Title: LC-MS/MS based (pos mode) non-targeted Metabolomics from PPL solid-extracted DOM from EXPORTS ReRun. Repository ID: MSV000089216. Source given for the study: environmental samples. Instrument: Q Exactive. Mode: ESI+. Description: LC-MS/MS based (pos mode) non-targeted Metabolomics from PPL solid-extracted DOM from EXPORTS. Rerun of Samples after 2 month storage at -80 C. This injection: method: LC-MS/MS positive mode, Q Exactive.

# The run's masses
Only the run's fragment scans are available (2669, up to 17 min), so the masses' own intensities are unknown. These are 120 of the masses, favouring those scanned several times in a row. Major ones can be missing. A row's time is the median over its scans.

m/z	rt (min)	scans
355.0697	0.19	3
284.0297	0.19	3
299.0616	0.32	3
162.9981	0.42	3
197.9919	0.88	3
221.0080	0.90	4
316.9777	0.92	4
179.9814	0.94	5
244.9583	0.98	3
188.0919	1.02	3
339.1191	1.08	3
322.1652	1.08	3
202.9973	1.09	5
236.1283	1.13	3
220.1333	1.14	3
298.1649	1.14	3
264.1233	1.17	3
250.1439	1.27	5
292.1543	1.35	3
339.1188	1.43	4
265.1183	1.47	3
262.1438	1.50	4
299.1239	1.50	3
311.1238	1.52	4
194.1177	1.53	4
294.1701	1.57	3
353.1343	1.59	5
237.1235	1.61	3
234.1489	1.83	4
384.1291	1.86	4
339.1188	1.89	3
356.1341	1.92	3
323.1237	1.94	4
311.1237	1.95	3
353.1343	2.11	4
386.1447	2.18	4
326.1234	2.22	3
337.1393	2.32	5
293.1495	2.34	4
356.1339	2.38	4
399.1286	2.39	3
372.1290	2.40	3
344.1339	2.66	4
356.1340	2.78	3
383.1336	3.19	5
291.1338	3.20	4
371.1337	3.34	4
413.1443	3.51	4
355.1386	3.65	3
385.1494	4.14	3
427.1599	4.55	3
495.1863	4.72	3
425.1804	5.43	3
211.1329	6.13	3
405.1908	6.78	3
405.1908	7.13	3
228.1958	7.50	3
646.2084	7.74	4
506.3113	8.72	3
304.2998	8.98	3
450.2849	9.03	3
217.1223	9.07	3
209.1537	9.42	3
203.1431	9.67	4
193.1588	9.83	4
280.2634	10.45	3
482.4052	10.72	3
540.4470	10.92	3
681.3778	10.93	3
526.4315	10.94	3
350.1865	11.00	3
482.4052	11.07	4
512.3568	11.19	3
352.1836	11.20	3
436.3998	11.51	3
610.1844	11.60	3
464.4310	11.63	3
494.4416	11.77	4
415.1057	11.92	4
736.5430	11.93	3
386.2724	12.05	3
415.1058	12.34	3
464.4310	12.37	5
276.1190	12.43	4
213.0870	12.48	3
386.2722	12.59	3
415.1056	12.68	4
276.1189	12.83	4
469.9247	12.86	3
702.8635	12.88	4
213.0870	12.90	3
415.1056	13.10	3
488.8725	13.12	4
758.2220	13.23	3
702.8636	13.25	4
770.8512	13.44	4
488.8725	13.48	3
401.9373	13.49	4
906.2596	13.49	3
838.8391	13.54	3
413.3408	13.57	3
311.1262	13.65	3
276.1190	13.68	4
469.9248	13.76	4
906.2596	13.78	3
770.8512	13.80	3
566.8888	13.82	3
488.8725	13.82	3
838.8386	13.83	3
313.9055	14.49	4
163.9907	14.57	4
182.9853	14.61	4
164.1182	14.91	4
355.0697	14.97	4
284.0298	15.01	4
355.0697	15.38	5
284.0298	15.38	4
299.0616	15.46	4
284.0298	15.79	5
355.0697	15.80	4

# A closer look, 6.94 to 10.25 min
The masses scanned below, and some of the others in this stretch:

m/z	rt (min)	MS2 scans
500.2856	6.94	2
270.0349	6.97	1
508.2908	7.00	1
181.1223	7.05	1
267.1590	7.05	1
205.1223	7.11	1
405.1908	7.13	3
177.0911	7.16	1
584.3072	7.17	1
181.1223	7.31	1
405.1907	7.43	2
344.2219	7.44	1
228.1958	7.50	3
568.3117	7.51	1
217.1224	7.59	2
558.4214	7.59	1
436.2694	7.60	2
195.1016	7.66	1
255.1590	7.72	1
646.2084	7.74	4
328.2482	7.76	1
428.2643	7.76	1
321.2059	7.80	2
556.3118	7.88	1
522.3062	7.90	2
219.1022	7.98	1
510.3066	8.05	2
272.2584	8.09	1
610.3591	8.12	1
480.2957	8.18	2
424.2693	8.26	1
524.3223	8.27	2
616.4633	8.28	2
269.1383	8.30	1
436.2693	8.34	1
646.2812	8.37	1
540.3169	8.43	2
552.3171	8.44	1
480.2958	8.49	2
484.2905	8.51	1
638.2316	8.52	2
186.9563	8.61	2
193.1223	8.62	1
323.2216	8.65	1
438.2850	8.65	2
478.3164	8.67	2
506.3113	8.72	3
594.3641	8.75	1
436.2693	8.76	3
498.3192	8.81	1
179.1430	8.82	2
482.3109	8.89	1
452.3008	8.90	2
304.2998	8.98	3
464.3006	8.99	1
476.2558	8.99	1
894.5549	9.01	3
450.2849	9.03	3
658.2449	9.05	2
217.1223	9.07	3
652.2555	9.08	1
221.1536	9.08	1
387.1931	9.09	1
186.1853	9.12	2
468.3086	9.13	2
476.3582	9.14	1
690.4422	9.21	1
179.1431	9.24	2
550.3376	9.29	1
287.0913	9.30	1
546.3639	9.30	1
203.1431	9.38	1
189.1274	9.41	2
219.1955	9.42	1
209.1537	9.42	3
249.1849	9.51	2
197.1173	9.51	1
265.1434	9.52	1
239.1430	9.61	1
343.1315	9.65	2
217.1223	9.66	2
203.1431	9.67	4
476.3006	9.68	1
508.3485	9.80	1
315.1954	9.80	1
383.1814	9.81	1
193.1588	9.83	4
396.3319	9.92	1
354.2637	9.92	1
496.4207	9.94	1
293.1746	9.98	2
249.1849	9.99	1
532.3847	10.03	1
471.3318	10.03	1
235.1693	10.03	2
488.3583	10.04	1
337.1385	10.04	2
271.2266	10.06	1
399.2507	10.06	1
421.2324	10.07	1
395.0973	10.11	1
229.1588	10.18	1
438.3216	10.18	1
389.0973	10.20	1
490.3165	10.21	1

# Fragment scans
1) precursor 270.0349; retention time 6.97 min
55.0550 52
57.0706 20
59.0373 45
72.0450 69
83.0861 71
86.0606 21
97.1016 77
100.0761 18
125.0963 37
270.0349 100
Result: Formula only (level 4): C12H12ClNO2S, [M+H]+.
Peak formulas, by exact mass: 55.0550: C4H7+; 57.0706: C4H9+; 72.0450: C3H6NO+ loss of C9H7ClOS; 83.0861: C6H11+ loss of C6H2ClNO2S; 86.0606: C4H8NO+ loss of C8H5ClOS; 100.0761: C5H10NO+ loss of C7H3ClOS; 270.0349: C12H13ClNO2S+ precursor

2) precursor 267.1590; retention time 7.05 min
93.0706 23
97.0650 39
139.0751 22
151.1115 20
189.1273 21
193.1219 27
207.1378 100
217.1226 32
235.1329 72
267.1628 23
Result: Ion formula C15H23O4+; adduct and structure open.
Peak formulas, by exact mass: 93.0706: C7H9+ loss of C8H14O4; 97.0650: C6H9O+ loss of C9H14O3; 139.0751: C8H11O2+ loss of C7H12O2; 151.1115: C10H15O+ loss of C5H8O3; 189.1273: C13H17O+ loss of C2H6O3; 193.1219: C12H17O2+ loss of C3H6O2; 207.1378: C13H19O2+ loss of C2H4O2; 217.1226: C14H17O2+; 235.1329: C14H19O3+ loss of CH4O; 267.1628: C15H23O4+ precursor

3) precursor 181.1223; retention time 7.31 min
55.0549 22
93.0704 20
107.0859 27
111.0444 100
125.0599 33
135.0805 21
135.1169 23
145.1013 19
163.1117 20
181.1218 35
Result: Likely formula C11H16O2 ([M+H]+, ion C11H17O2+).
Peak formulas, by exact mass: 55.0549: C4H7+ loss of C7H10O2; 93.0704: C7H9+ loss of C4H8O2; 107.0859: C8H11+ loss of C3H6O2; 111.0444: C6H7O2+ loss of C5H10; 125.0599: C7H9O2+ loss of C4H8; 135.0805: C9H11O+ loss of C2H6O; 135.1169: C10H15+ loss of CH2O2; 145.1013: C11H13+ loss of 2 H2O; 163.1117: C11H15O+ loss of H2O; 181.1218: C11H17O2+ precursor

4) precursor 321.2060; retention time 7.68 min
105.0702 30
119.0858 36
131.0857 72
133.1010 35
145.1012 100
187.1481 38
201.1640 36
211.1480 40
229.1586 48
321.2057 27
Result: Likely formula C19H28O4 ([M+H]+, ion C19H29O4+).
Peak formulas, by exact mass: 105.0702: C8H9+; 119.0858: C9H11+; 131.0857: C10H11+ loss of C9H18O4; 133.1010: C10H13+ loss of C9H16O4; 145.1012: C11H13+ loss of C8H16O4; 187.1481: C14H19+ loss of C5H10O4; 201.1640: C15H21+ loss of C4H8O4; 211.1480: C16H19+; 229.1586: C16H21O+ loss of C3H8O3; 321.2057: C19H29O4+ precursor

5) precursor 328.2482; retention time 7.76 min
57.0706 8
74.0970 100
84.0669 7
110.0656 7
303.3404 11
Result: Ion formula C18H34NO4+; adduct and structure open.
Peak formulas, by exact mass: 57.0706: C4H9+; 74.0970: C4H12N+

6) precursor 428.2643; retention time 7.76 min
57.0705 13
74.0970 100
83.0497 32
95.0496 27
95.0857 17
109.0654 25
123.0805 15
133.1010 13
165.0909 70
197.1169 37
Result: Ion formula C22H38NO7+; adduct and structure open.
Peak formulas, by exact mass: 57.0705: C4H9+; 74.0970: C4H12N+; 83.0497: C5H7O+; 95.0496: C6H7O+; 95.0857: C7H11+; 109.0654: C7H9O+; 123.0805: C8H11O+; 133.1010: C10H13+; 165.0909: C10H13O2+; 197.1169: C11H17O3+

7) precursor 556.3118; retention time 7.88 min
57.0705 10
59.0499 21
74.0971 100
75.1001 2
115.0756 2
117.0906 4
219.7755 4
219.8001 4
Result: Low-mass fragments fit 74.0971 C4H12N+. Ranked ion formulas (unconfirmed): C28H46NO10+ 0.15.

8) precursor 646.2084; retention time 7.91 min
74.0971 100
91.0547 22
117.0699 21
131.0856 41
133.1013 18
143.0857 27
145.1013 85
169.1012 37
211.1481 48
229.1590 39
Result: Low-mass fragments fit 169.1012 C13H13+, 145.1013 C11H13+, 143.0857 C11H11+, 133.1013 C10H13+, 131.0856 C10H11+, 117.0699 C9H9+, 91.0547 C7H7+.

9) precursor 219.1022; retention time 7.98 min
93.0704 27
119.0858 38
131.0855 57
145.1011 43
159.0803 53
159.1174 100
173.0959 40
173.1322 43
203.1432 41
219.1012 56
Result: Ion formula C13H15O3+; adduct and structure open.
Peak formulas, by exact mass: 93.0704: C7H9+ loss of C6H6O3; 119.0858: C9H11+ loss of C4H4O3; 131.0855: C10H11+ loss of C3H4O3; 145.1011: C11H13+ loss of C2H2O3; 159.0803: C11H11O+ loss of C2H4O2; 173.0959: C12H13O+ loss of CH2O2; 219.1012: C13H15O3+ precursor

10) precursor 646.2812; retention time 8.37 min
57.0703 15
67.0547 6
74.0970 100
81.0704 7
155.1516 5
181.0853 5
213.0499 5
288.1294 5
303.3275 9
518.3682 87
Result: Low-mass fragments fit 81.0704 C6H9+, 74.0970 C4H12N+, 67.0547 C5H7+, 57.0703 C4H9+.

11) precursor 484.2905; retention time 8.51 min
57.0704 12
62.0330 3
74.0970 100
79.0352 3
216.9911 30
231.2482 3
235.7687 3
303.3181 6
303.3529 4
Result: Low-mass fragments fit 74.0970 C4H12N+, 57.0704 C4H9+.

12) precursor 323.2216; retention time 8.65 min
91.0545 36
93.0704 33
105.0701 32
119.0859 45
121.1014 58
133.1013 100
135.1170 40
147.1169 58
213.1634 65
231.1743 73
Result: Ion formula C19H31O4+; adduct and structure open.
Peak formulas, by exact mass: 91.0545: C7H7+; 93.0704: C7H9+; 105.0701: C8H9+; 119.0859: C9H11+; 121.1014: C9H13+; 133.1013: C10H13+ loss of C9H18O4; 135.1170: C10H15+ loss of C9H16O4; 147.1169: C11H15+ loss of C8H16O4; 213.1634: C16H21+; 231.1743: C16H23O+ loss of C3H8O3

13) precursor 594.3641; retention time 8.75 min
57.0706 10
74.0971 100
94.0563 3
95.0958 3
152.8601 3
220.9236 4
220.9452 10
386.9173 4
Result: Low-mass fragments fit 74.0971 C4H12N+. Ranked ion formulas (unconfirmed): C32H52NO9+ 0.17.

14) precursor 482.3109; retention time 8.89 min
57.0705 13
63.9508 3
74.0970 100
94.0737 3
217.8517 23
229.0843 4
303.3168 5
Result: Tentative composition C26H44NO7+. This ion alone may not settle the call.
Peak formulas, by exact mass: 57.0705: C4H9+; 74.0970: C4H12N+

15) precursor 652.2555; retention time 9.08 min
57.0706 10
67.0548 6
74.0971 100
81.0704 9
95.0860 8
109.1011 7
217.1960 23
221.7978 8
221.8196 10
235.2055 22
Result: Low-mass fragments fit 109.1011 C8H13+, 95.0860 C7H11+, 81.0704 C6H9+, 67.0548 C5H7+.

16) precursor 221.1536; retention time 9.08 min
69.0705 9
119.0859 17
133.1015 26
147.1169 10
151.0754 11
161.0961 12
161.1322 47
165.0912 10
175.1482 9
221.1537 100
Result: Ion formula C14H21O2+; adduct and structure open.
Peak formulas, by exact mass: 69.0705: C5H9+ loss of C9H12O2; 119.0859: C9H11+ loss of C5H10O2; 133.1015: C10H13+ loss of C4H8O2; 147.1169: C11H15+ loss of C3H6O2; 151.0754: C9H11O2+ loss of C5H10; 161.0961: C11H13O+ loss of C3H8O; 161.1322: C12H17+ loss of C2H4O2; 165.0912: C10H13O2+ loss of C4H8; 175.1482: C13H19+ loss of CH2O2; 221.1537: C14H21O2+ precursor

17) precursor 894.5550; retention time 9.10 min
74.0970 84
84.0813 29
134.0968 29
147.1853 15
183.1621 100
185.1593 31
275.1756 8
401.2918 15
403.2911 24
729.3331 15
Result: Low-mass fragments fit 134.0968 C9H12N+, 84.0813 C5H10N+, 74.0970 C4H12N+.

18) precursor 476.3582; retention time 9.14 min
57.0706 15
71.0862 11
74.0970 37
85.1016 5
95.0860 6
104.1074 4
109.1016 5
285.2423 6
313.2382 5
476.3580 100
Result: Low-mass fragments fit 109.1016 C8H13+, 104.1074 C5H14NO+, 95.0860 C7H11+, 85.1016 C6H13+, 74.0970 C4H12N+, 71.0862 C5H11+.

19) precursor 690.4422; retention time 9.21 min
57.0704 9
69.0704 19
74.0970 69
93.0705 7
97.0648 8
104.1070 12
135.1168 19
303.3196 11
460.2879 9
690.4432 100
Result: Ranked ion formulas (unconfirmed): C35H64NO12+ 0.81. Assuming C35H64NO12+: peaks explained: 135.1168 C10H15+, 97.0648 C6H9O+, 93.0705 C7H9+, 69.0704 C5H9+, 57.0704 C4H9+.

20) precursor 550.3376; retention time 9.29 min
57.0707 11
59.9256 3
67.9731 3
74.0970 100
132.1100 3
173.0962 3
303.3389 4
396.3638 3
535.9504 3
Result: Ranked ion formulas (unconfirmed): C30H48NO8+ 0.54. Assuming C30H48NO8+: assigned product ions: 74.0970 C4H12N+, 57.0707 C4H9+.

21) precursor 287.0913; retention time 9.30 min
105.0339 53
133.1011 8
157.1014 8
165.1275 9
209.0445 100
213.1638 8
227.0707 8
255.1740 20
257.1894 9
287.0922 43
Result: Likely formula C16H14O5 ([M+H]+, ion C16H15O5+).
Structure candidates for C16H14O5 [M+H]+, most likely first: methyl 2-(4-benzoyl-3-hydroxyphenoxy)acetate, COC(=O)COc1ccc(C(=O)c2ccccc2)c(O)c1 (35%); other (65%)
Peak formulas, by exact mass: 105.0339: C7H5O+ loss of C9H10O4; 157.1014: C12H13+ loss of C4H2O5; 209.0445: C10H9O5+ loss of C6H6; 227.0707: C14H11O3+ loss of C2H4O2; 287.0922: C16H15O5+ precursor

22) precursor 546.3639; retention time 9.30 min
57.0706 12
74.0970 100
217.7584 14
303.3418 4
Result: Low-mass fragments fit 74.0970 C4H12N+. Ranked ion formulas (unconfirmed): C28H52NO9+ 0.32.

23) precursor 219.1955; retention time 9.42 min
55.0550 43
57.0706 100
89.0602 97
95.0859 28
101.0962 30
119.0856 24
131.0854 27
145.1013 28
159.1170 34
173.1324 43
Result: Ion formula C12H27O3+; adduct and structure open.
Structure candidates for C12H26O3 [M+H]+, most likely first: 1-[2-(2-butoxyethoxy)ethoxy]butane, CCCCOCCOCCOCCCC (12%); other (88%)
Peak formulas, by exact mass: 55.0550: C4H7+; 57.0706: C4H9+ loss of C8H18O3; 95.0859: C7H11+; 101.0962: C6H13O+ loss of C6H14O2

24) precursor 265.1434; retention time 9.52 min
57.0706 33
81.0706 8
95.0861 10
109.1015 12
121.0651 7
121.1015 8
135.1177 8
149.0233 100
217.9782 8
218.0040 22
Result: Likely formula C15H20O4 ([M+H]+, ion C15H21O4+). Likely class: Benzene and substituted derivatives.
Peak formulas, by exact mass: 57.0706: C4H9+; 81.0706: C6H9+ loss of C9H12O4; 95.0861: C7H11+ loss of C8H10O4; 109.1015: C8H13+ loss of C7H8O4; 121.0651: C8H9O+ loss of C7H12O3; 121.1015: C9H13+ loss of C6H8O4; 135.1177: C10H15+ loss of C5H6O4; 149.0233: C8H5O3+ loss of C7H16O

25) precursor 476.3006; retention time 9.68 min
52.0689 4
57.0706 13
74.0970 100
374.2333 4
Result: Ion formula C27H42NO6+; adduct and structure open.
Structure candidates for C27H38O6 [M+NH4]+, most likely first: prednisolone tebutate, CC(C)(C)CC(=O)OCC(=O)C1(O)CCC2C3CCC4=CC(=O)C=CC4(C)C3C(O)CC21C (11%); other (89%)
Peak formulas, by exact mass: 57.0706: C4H9+; 74.0970: C4H12N+; 374.2333: C22H32NO4+ loss of C5H10O2

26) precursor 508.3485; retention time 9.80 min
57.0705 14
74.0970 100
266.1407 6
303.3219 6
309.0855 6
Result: Low-mass fragments fit 74.0970 C4H12N+, 57.0705 C4H9+. Ranked ion formulas (unconfirmed): C25H50NO9+ 0.42.

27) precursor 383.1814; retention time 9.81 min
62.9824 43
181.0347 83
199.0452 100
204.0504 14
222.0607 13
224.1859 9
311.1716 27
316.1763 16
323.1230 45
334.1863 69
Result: Unassigned.

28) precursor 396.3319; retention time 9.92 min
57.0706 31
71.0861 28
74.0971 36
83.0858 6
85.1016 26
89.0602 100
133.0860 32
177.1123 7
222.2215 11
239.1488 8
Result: Ion formula C20H46NO6+; adduct and structure open. Likely class: Organooxygen compounds.
Peak formulas, by exact mass: 57.0706: C4H9+; 71.0861: C5H11+; 83.0858: C6H11+; 85.1016: C6H13+; 89.0602: C4H9O2+; 133.0860: C6H13O3+; 177.1123: C8H17O4+; 239.1488: C10H23O6+ loss of C10H23N

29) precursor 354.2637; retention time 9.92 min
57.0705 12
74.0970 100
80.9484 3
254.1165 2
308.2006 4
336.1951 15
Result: Tentative composition C20H36NO4+.
Peak formulas, by exact mass: 57.0705: C4H9+

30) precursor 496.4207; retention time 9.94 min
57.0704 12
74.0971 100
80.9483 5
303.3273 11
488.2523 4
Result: Low-mass fragments fit 74.0971 C4H12N+, 57.0704 C4H9+.

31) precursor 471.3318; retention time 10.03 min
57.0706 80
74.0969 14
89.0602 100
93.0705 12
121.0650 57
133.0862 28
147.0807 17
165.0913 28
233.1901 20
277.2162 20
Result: [M+H]+ of C26H46O7, probably CC(C)(C)CC(C)(C)c1ccc(OCCOCCOCCOCCOCCOCCO)cc1.
Structure candidates for C26H46O7 [M+H]+, most likely first: CC(C)(C)CC(C)(C)c1ccc(OCCOCCOCCOCCOCCOCCO)cc1 (76%); other (24%)
Peak formulas, by exact mass: 57.0706: C4H9+; 93.0705: C7H9+; 121.0650: C8H9O+; 147.0807: C10H11O+; 165.0913: C10H13O2+; 233.1901: C16H25O+; 277.2162: C18H29O2+ loss of C8H18O5

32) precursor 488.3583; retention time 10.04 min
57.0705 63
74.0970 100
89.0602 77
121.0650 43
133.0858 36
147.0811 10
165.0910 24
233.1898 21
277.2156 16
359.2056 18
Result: Appears at about the same time as scan 31, and together they fit one molecule, C26H46O7, as [M+H]+ there and [M+NH4]+ here. That would make the ion C26H50NO7+.
Peak formulas, by exact mass: 57.0705: C4H9+; 121.0650: C8H9O+; 147.0811: C10H11O+; 165.0910: C10H13O2+; 233.1898: C16H25O+

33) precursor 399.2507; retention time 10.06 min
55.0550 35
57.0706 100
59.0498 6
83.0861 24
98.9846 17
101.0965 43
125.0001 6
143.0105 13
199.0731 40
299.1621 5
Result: Neutral formula C18H39O7P ([M+H]+); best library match Tri(butoxyethyl)phosphate, SMILES CCCCOCCOP(=O)(OCCOCCCC)OCCOCCCC.
Peak formulas, by exact mass: 55.0550: C4H7+; 57.0706: C4H9+; 59.0498: C3H7O+; 83.0861: C6H11+; 98.9846: H4O4P+; 101.0965: C6H13O+; 125.0001: C2H6O4P+; 143.0105: C2H8O5P+; 199.0731: C6H16O5P+; 299.1621: C12H28O6P+ loss of C6H12O

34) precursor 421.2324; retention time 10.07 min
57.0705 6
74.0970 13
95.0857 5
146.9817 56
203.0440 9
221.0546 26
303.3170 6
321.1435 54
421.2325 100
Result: Elutes with scan 33, and the two masses fit one molecule, C18H39O7P, as [M+H]+ there and [M+Na]+ here. The ion is then C18H39NaO7P+.
Structure candidates for C18H39O7P [M+Na]+, most likely first: Tri(butoxyethyl)phosphate, CCCCOCCOP(=O)(OCCOCCCC)OCCOCCCC (17%); other (83%)
Peak formulas, by exact mass: 57.0705: C4H9+; 95.0857: C7H11+; 146.9817: C2H5NaO4P+; 203.0440: C6H13NaO4P+; 221.0546: C6H15NaO5P+; 421.2325: C18H39NaO7P+ precursor

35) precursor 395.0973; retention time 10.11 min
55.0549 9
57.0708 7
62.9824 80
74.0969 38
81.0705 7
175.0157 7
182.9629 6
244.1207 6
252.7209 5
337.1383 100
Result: Low-mass fragments fit 81.0705 C6H9+, 74.0969 C4H12N+.

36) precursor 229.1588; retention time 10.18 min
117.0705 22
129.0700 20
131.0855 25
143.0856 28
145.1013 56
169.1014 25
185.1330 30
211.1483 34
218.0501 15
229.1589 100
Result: Ion formula C16H21O+; adduct and structure open.
Peak formulas, by exact mass: 117.0705: C9H9+ loss of C7H12O; 129.0700: C10H9+ loss of C6H12O; 131.0855: C10H11+ loss of C6H10O; 143.0856: C11H11+ loss of C5H10O; 145.1013: C11H13+ loss of C5H8O; 169.1014: C13H13+ loss of C3H8O; 185.1330: C14H17+ loss of C2H4O; 211.1483: C16H19+ loss of H2O; 229.1589: C16H21O+ precursor

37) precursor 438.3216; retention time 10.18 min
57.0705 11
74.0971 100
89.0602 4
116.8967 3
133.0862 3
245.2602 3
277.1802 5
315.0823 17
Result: Ranked ion formulas (unconfirmed): C25H44NO5+ 0.74. Assuming C25H44NO5+: peaks explained: 277.1802 C17H25O3+, 74.0971 C4H12N+, 57.0705 C4H9+.

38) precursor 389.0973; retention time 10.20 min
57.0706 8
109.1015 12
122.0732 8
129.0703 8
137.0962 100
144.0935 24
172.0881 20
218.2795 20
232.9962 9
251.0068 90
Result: Low-mass fragments fit 137.0962 C9H13O+, 129.0703 C10H9+, 109.1015 C8H13+.

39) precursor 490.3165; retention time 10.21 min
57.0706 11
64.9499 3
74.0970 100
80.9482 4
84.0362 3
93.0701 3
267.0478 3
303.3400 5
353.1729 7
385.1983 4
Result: Tentative composition C28H44NO6+. The call may need more than this one scan.
Peak formulas, by exact mass: 57.0706: C4H9+; 74.0970: C4H12N+

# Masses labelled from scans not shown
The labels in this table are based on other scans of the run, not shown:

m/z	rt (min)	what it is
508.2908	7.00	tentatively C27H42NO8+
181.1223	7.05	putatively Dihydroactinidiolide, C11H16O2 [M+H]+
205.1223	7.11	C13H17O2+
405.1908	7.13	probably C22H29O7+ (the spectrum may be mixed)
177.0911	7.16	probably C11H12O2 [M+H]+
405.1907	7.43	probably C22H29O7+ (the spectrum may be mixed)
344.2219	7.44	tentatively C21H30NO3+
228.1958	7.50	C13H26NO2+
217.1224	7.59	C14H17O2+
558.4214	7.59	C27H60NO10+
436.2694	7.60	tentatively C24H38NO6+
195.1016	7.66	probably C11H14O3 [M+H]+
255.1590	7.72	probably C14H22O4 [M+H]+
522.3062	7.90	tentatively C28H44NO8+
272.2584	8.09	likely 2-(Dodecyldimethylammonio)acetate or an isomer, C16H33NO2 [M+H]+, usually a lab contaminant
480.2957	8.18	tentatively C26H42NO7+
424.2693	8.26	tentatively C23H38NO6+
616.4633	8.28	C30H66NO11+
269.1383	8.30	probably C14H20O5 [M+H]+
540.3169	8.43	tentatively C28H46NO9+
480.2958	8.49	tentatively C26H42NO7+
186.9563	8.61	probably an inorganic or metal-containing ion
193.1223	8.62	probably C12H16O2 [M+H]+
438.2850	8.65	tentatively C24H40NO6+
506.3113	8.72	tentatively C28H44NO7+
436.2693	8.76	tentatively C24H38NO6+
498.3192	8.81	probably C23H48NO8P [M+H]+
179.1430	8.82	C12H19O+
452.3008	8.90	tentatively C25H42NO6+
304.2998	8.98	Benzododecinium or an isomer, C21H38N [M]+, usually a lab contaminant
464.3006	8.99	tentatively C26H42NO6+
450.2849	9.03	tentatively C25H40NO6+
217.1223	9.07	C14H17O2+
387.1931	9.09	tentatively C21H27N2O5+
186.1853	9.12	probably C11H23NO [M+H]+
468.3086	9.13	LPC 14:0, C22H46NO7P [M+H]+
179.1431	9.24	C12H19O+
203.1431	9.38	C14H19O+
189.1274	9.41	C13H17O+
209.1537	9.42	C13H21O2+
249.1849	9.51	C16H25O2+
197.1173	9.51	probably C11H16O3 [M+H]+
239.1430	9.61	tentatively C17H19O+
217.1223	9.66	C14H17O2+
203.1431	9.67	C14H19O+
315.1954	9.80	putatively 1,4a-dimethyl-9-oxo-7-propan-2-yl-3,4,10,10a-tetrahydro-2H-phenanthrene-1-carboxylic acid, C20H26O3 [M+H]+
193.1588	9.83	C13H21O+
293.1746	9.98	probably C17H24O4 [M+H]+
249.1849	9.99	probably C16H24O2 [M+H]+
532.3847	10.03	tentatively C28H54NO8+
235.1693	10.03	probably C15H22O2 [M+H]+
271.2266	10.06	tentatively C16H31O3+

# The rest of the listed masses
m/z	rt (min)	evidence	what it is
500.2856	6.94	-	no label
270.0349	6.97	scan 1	probably C12H12ClNO2S [M+H]+
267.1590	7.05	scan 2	C15H23O4+
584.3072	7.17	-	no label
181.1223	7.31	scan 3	probably C11H16O2 [M+H]+
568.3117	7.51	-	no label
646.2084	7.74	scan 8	no label
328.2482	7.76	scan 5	C18H34NO4+
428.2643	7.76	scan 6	C22H38NO7+
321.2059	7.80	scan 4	probably C19H28O4 [M+H]+
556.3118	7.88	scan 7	no label
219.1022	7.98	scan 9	C13H15O3+
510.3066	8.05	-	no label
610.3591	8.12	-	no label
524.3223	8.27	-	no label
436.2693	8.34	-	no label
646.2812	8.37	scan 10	no label
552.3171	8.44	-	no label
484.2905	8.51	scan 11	no label
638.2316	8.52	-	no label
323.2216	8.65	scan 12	C19H31O4+
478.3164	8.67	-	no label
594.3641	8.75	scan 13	no label
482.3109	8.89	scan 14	tentatively C26H44NO7+
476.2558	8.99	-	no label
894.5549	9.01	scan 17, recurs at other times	no label (perhaps background, or a peak's tail)
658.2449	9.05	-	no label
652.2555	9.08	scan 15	no label
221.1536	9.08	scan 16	C14H21O2+
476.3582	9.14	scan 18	no label
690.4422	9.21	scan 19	no label
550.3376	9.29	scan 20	no label
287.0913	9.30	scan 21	probably C16H14O5 [M+H]+
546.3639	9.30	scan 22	no label
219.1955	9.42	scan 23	C12H27O3+
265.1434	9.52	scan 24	probably C15H20O4 [M+H]+
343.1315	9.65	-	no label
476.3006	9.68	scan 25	C27H42NO6+
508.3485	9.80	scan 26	no label
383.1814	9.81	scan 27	no label
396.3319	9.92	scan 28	C20H46NO6+
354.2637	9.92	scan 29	tentatively C20H36NO4+
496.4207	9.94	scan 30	no label
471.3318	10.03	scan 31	likely CC(C)(C)CC(C)(C)c1ccc(OCCOCCOCCOCCOCCOCCO)cc1, C26H46O7 [M+H]+, usually a lab contaminant
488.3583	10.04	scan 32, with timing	probably [M+NH4]+ of the molecule that gives 471.3318 (C26H46O7), usually a lab contaminant
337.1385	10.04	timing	probably [M+2Na-H]+ of the molecule that gives 293.1746 (C17H24O4)
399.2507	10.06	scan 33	putatively Tri(butoxyethyl)phosphate, C18H39O7P [M+H]+, usually a lab contaminant
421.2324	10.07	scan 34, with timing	probably [M+Na]+ of the molecule that gives 399.2507 (putatively Tri(butoxyethyl)phosphate), usually a lab contaminant
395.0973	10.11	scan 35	no label
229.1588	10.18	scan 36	C16H21O+
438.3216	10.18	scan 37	no label
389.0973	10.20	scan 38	no label
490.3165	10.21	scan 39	tentatively C28H44NO6+

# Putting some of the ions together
- At 9.98 min, 2 masses probably come from one molecule, C17H24O4: 293.1746 [M+H]+ and 337.1385 [M+2Na-H]+.
- At 10.03 min, 2 masses probably come from one molecule, likely CC(C)(C)CC(C)(C)c1ccc(OCCOCCOCCOCCOCCOCCO)cc1 (C26H46O7), usually a lab contaminant: 471.3318 [M+H]+ and 488.3583 [M+NH4]+.
- At 10.06 min, 2 masses probably come from one molecule, putatively Tri(butoxyethyl)phosphate (C18H39O7P), usually a lab contaminant: 399.2507 [M+H]+ and 421.2324 [M+Na]+.